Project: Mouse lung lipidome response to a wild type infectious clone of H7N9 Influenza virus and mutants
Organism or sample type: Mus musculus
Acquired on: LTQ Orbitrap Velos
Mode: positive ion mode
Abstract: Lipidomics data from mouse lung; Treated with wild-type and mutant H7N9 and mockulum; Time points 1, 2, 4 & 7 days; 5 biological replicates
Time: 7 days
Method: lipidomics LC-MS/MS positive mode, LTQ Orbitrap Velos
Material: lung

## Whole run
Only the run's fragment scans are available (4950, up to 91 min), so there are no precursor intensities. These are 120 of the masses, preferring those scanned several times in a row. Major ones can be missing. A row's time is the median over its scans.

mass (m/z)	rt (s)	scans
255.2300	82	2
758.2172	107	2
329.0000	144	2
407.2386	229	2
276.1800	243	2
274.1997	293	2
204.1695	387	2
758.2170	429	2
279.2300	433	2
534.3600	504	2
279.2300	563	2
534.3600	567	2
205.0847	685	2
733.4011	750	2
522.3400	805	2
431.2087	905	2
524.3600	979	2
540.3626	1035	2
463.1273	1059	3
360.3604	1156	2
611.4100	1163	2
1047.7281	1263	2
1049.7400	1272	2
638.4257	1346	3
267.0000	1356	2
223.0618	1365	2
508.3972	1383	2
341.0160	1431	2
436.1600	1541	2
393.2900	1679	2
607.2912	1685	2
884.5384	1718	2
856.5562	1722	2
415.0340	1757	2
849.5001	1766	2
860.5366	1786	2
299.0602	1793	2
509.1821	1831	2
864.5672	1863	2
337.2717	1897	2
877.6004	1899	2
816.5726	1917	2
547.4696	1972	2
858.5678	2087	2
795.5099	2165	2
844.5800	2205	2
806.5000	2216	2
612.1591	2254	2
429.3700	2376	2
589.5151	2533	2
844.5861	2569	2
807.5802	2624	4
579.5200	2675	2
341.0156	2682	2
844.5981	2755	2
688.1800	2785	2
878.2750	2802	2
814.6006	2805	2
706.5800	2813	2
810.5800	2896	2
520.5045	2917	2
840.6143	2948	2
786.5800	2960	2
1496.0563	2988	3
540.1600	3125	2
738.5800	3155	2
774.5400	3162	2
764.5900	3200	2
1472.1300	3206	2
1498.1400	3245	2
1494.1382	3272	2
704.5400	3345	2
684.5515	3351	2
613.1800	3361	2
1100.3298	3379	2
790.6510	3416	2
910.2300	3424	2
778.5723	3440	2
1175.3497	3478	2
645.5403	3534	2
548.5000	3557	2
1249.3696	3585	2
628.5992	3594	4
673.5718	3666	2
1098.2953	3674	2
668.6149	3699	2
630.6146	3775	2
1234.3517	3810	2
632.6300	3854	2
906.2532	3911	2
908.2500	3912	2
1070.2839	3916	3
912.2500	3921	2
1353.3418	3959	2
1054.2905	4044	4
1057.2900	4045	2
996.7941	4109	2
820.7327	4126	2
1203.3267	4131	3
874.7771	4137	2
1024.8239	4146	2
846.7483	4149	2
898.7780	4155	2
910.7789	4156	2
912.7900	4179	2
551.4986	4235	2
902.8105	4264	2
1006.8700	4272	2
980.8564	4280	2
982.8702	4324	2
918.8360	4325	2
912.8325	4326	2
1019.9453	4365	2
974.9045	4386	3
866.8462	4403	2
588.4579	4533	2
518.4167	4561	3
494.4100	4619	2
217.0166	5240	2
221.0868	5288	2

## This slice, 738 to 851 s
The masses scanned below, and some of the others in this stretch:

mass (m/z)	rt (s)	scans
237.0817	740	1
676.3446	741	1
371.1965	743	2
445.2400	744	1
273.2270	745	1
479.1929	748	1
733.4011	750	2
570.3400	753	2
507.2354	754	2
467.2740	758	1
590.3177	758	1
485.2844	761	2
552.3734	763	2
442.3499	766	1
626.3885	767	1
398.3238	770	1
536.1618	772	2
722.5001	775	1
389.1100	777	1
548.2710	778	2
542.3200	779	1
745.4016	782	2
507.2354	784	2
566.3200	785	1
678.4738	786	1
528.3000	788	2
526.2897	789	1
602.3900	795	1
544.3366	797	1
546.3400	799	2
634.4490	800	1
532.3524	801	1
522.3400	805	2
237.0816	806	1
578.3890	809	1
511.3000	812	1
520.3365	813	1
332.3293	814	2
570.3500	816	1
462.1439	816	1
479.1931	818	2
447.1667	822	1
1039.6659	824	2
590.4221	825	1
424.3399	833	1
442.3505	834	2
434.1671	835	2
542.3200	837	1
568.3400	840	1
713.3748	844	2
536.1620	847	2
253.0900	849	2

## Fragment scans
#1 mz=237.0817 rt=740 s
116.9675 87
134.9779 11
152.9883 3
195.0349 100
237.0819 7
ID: Likely inorganic or metal-containing ion. Confidence 0.93.

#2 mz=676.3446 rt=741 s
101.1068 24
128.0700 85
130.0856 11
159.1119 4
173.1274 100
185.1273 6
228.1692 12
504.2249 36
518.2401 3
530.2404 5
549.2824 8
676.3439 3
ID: By mass alone: 130.0856 C6H12NO2+, 128.0700 C6H10NO2+, 101.1068 C5H13N2+. No formula scored well. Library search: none.

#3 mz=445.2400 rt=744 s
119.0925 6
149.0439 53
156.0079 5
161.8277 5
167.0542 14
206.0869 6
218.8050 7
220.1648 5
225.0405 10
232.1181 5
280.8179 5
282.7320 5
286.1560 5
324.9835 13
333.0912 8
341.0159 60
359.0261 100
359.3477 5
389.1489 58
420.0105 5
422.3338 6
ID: Likely siloxane background ion. Confidence 0.95.

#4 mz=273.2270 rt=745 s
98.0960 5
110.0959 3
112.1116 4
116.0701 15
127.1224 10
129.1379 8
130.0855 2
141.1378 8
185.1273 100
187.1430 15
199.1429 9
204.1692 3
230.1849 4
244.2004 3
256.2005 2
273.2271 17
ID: Ion C13H29N4O2+, likely [M+H]+ of C13H28N4O2; structure open. Confidence 0.70.
Peak formulas, by exact mass: 98.0960 = C6H12N+; 116.0701 = C5H10NO2+; 127.1224 = C7H15N2+; 129.1379 = C7H17N2+; 141.1378 = C8H17N2+; 185.1273 = C9H17N2O2+ (C4H12N2 lost); 187.1430 = C9H19N2O2+ (C4H10N2 lost); 199.1429 = C10H19N2O2+ (C3H10N2 lost); 230.1849 = C11H24N3O2+ (C2H5N lost); 273.2271 = precursor

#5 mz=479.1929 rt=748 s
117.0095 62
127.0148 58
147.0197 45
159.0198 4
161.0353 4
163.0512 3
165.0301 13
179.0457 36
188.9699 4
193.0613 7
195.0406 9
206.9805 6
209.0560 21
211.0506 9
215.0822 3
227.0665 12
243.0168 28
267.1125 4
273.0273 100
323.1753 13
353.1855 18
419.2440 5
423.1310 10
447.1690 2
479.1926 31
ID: Ion C21H37O8P2+, likely [M+H]+ of C21H36O8P2; structure open. Confidence 0.81.
Peak formulas, by exact mass: 127.0148 = C2H8O4P+; 147.0197 = C5H8O3P+; 159.0198 = C6H8O3P+; 165.0301 = C5H10O4P+; 179.0457 = C6H12O4P+; 193.0613 = C7H14O4P+; 195.0406 = C6H12O5P+; 206.9805 = C2H9O7P2+; 209.0560 = C7H14O5P+; 211.0506 = C10H12O3P+; 243.0168 = C6H13O6P2+; 267.1125 = C14H20O3P+; 273.0273 = C7H15O7P2+; 323.1753 = C18H28O3P+; 353.1855 = C19H30O4P+; 423.1310 = C17H29O8P2+ (C4H8 lost); 479.1926 = precursor
Ranked candidates for C21H36O8P2 [M+H]+: COP(=O)(OC)OCC1(CO)COP(Oc2ccc(C(C)(C)C)cc2C(C)(C)C)OC1 (in silico), p=0.13; other, p=0.87

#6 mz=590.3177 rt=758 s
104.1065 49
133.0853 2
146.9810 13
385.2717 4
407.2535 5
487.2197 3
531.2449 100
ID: Likely the lipid LPC 22:6 (C30H50NO7P, [M+Na]+). Confidence 0.78.
Peak formulas, by exact mass: 104.1065 = C5H14NO+; 146.9810 = C2H5NaO4P+; 531.2449 = C27H41NaO7P+ (C3H9N lost)

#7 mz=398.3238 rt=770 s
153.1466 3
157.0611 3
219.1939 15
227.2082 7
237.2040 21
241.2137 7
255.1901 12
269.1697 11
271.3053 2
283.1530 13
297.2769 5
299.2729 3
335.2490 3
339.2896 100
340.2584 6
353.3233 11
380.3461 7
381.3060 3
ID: Composition C23H44NO4+; not identified further. A better scan would help confirm this.

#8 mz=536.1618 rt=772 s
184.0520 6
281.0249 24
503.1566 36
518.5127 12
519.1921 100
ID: Likely siloxane background ion. A better scan would help confirm this. Confidence 0.93.

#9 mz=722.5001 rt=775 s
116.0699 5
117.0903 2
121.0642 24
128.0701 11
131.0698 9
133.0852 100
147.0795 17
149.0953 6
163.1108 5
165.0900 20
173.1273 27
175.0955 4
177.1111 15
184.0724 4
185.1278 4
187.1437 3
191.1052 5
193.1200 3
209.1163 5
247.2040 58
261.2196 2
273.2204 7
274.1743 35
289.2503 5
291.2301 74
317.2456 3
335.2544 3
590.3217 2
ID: Tentatively CCCCCCCCCc1ccc(OCCOCCOCCOCCOCCOCCOCCOCCOCCOCCOCCO)cc1 or a related isomer (C37H68O12, [M+NH4]+). Confidence 0.52.
Peak formulas, by exact mass: 121.0642 = C8H9O+; 131.0698 = C6H11O3+; 133.0852 = C6H13O3+; 147.0795 = C10H11O+; 149.0953 = C10H13O+; 163.1108 = C11H15O+; 165.0900 = C10H13O2+; 175.0955 = C8H15O4+; 177.1111 = C8H17O4+; 191.1052 = C12H15O2+; 209.1163 = C12H17O3+; 247.2040 = C17H27O+; 273.2204 = C19H29O+; 289.2503 = C20H33O+; 291.2301 = C19H31O2+
Ranked candidates for C37H68O12 [M+NH4]+: CCCCCCCCCc1ccc(OCCOCCOCCOCCOCCOCCOCCOCCOCCOCCOCCO)cc1, p=0.27; CCCCCCC(C)(C)c1ccc(OCCOCCOCCOCCOCCOCCOCCOCCOCCOCCOCCO)cc1, p=0.05; CCC(C)CCC(CC)c1ccc(OCCOCCOCCOCCOCCOCCOCCOCCOCCOCCOCCO)cc1, p=0.05; CCCCCC(C)(CC)c1ccc(OCCOCCOCCOCCOCCOCCOCCOCCOCCOCCOCCO)cc1, p=0.04; other, p=0.59

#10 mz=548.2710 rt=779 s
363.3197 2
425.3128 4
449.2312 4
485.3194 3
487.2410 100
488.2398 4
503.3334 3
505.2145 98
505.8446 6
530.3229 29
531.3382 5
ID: Composition C27H44NNaO7P+; not identified further. A better scan would help confirm this. Some main peaks are unassigned, so the spectrum may be mixed.

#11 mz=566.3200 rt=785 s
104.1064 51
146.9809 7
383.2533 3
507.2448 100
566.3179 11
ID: Likely the lipid LPC 20:4 (C28H50NO7P, [M+Na]+). Confidence 0.89.
Peak formulas, by exact mass: 104.1064 = C5H14NO+; 146.9809 = C2H5NaO4P+; 507.2448 = C25H41NaO7P+ (C3H9N lost); 566.3179 = precursor

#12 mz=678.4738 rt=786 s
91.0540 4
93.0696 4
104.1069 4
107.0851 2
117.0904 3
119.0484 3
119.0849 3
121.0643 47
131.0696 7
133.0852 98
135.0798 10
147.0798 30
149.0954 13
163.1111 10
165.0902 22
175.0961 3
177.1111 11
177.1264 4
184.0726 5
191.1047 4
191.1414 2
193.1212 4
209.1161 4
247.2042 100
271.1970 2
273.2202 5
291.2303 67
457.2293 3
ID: Tentatively CCCCCCCCCc1ccc(OCCOCCOCCOCCOCCOCCOCCOCCOCCOCCO)cc1 or a related isomer (C35H64O11, [M+NH4]+). Confidence 0.52.
Peak formulas, by exact mass: 91.0540 = C7H7+; 93.0696 = C7H9+; 121.0643 = C8H9O+; 131.0696 = C6H11O3+; 133.0852 = C6H13O3+; 135.0798 = C9H11O+; 147.0798 = C10H11O+; 149.0954 = C10H13O+; 163.1111 = C11H15O+; 165.0902 = C10H13O2+; 177.1111 = C8H17O4+; 193.1212 = C12H17O2+; 209.1161 = C12H17O3+; 247.2042 = C17H27O+; 273.2202 = C19H29O+; 291.2303 = C19H31O2+
Ranked candidates for C35H64O11 [M+NH4]+: CCCCCCCCCc1ccc(OCCOCCOCCOCCOCCOCCOCCOCCOCCOCCO)cc1, p=0.19; CC(C)CC(C)CC(C)c1ccc(OCCOCCOCCOCCOCCOCCOCCOCCOCCOCCO)cc1, p=0.06; CCC(C)CCC(CC)c1ccc(OCCOCCOCCOCCOCCOCCOCCOCCOCCOCCO)cc1, p=0.06; CCCCCCC(C)(C)c1ccc(OCCOCCOCCOCCOCCOCCOCCOCCOCCOCCO)cc1, p=0.04; CC(C)CCCCCCc1ccc(OCCOCCOCCOCCOCCOCCOCCOCCOCCOCCO)cc1, p=0.03; other, p=0.62

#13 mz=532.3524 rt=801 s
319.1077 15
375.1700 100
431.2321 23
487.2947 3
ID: Candidate ion formulas, none certain: C31H51NO4P+ 0.12. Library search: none.

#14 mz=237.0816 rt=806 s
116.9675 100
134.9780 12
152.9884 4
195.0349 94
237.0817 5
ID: Likely inorganic or metal-containing ion. Confidence 0.93.

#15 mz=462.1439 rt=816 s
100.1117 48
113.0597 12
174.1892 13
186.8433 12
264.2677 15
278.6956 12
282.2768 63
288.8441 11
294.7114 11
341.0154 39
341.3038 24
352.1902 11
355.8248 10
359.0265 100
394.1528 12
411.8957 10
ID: By mass alone: 113.0597 C6H9O2+, 100.1117 C6H14N+. No formula scored well. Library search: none.

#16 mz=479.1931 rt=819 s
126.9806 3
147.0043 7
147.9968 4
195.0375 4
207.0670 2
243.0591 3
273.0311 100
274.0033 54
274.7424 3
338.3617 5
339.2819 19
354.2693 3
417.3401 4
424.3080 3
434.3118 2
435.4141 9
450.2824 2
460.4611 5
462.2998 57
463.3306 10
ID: Ion formula probably C21H37O8P2+. A better scan would help confirm this. Some main peaks are unassigned, so the spectrum may be mixed.

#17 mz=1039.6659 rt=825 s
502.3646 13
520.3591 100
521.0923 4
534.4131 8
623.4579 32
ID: Ion formula probably C52H101N2O14P2+. A better scan would help confirm this. Some main peaks are unassigned, so the spectrum may be mixed.

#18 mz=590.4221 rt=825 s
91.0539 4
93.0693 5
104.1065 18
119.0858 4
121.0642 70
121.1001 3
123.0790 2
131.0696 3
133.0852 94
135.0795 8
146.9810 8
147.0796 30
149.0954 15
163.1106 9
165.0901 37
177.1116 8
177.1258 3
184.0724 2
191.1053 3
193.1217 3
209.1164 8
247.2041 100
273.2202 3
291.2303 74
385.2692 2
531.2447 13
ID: Tentatively CCCCCCCCCc1ccc(OCCOCCOCCOCCOCCOCCOCCOCCO)cc1 or a related isomer (C31H56O9, [M+NH4]+). Confidence 0.52. Likely class: Phenol ethers.
Peak formulas, by exact mass: 93.0693 = C7H9+; 121.0642 = C8H9O+; 135.0795 = C9H11O+; 147.0796 = C10H11O+; 149.0954 = C10H13O+; 163.1106 = C11H15O+; 165.0901 = C10H13O2+; 209.1164 = C12H17O3+; 247.2041 = C17H27O+; 291.2303 = C19H31O2+
Ranked candidates for C31H56O9 [M+NH4]+: CCCCCCCCCc1ccc(OCCOCCOCCOCCOCCOCCOCCOCCO)cc1, p=0.23; CCCCCCC(C)(C)c1ccc(OCCOCCOCCOCCOCCOCCOCCOCCO)cc1, p=0.08; CCCCC(CCCC)c1ccc(OCCOCCOCCOCCOCCOCCOCCOCCO)cc1, p=0.04; CCC(C)CCC(CC)c1ccc(OCCOCCOCCOCCOCCOCCOCCOCCO)cc1, p=0.04; other, p=0.61

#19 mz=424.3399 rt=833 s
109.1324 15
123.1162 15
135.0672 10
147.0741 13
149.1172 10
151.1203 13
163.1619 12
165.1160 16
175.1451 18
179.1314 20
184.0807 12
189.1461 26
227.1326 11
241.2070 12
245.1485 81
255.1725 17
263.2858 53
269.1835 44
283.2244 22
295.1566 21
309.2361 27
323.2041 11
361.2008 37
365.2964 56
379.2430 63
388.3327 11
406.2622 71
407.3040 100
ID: Composition C25H46NO4+; not identified further. A better scan would help confirm this.

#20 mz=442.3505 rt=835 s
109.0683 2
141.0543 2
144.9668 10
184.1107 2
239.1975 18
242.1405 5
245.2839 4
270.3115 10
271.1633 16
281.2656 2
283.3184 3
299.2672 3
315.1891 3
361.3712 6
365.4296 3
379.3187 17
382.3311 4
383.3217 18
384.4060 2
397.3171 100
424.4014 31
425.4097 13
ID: Ion formula probably C25H48NO5+. Confidence 0.52.
Peak formulas, by exact mass: 379.3187 = C24H43O3+ (CH5NO2 lost); 382.3311 = C23H44NO3+ (C2H4O2 lost)

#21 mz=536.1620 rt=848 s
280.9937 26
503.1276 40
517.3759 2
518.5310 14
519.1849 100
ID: Likely siloxane background ion. A better scan would help confirm this. Confidence 0.93.

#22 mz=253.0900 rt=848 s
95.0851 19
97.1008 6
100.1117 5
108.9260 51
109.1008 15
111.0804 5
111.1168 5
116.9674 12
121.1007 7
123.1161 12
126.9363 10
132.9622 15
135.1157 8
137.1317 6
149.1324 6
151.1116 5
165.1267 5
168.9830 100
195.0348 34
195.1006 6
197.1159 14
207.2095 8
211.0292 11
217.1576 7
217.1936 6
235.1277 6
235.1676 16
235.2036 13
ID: By mass alone: 151.1116 C10H15O+, 149.1324 C11H17+, 135.1157 C10H15+, 123.1161 C9H15+, 121.1007 C9H13+, 111.1168 C8H15+, 111.0804 C7H11O+, 109.1008 C8H13+, 97.1008 C7H13+, 95.0851 C7H11+. No formula scored well. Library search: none.

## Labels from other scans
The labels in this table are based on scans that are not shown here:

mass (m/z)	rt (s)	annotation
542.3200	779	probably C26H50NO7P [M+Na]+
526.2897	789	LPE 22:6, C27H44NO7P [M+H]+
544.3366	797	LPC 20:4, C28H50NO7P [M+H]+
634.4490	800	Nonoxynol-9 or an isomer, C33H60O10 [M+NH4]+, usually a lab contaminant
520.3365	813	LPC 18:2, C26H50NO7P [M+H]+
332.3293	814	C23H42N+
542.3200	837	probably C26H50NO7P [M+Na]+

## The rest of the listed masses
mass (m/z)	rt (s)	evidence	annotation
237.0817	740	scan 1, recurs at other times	probably an inorganic or metal-containing ion (perhaps background, or a peak's tail)
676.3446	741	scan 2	unlabelled
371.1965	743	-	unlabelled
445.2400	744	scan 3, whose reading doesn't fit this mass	unlabelled
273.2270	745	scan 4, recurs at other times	probably C13H28N4O2 [M+H]+ (perhaps background, or a peak's tail)
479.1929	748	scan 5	probably C21H36O8P2 [M+H]+
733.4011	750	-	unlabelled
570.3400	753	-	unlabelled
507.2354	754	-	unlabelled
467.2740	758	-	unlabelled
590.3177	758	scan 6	likely LPC 22:6, C30H50NO7P [M+Na]+
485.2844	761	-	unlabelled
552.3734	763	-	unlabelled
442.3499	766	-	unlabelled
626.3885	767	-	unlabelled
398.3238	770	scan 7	probably C23H44NO4+
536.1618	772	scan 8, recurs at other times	probably a siloxane background ion (perhaps background, or a peak's tail)
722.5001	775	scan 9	tentatively CCCCCCCCCc1ccc(OCCOCCOCCOCCOCCOCCOCCOCCOCCOCCOCCO)cc1 or an isomer, C37H68O12 [M+NH4]+, usually a lab contaminant
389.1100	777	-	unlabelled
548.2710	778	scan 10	probably C27H44NNaO7P+ (the spectrum may be mixed)
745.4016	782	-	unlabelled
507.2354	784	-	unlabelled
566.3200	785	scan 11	likely LPC 20:4, C28H50NO7P [M+Na]+
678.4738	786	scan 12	tentatively CCCCCCCCCc1ccc(OCCOCCOCCOCCOCCOCCOCCOCCOCCOCCO)cc1 or an isomer, C35H64O11 [M+NH4]+, usually a lab contaminant
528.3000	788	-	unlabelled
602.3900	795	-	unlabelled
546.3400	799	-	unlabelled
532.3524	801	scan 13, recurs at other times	unlabelled (perhaps background, or a peak's tail)
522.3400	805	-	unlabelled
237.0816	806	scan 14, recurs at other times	probably an inorganic or metal-containing ion (perhaps background, or a peak's tail)
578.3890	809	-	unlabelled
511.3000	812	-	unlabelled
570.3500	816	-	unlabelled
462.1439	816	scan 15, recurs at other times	unlabelled (perhaps background, or a peak's tail)
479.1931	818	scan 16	tentatively C21H37O8P2+ (the spectrum may be mixed)
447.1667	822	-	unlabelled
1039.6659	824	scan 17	tentatively C52H101N2O14P2+ (the spectrum may be mixed)
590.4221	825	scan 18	tentatively CCCCCCCCCc1ccc(OCCOCCOCCOCCOCCOCCOCCOCCO)cc1 or an isomer, C31H56O9 [M+NH4]+, usually a lab contaminant
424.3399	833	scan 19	probably C25H46NO4+
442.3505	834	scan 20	tentatively C25H48NO5+
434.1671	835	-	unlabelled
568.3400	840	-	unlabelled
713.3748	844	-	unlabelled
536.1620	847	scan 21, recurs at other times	probably a siloxane background ion (perhaps background, or a peak's tail)
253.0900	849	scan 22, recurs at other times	unlabelled (perhaps background, or a peak's tail)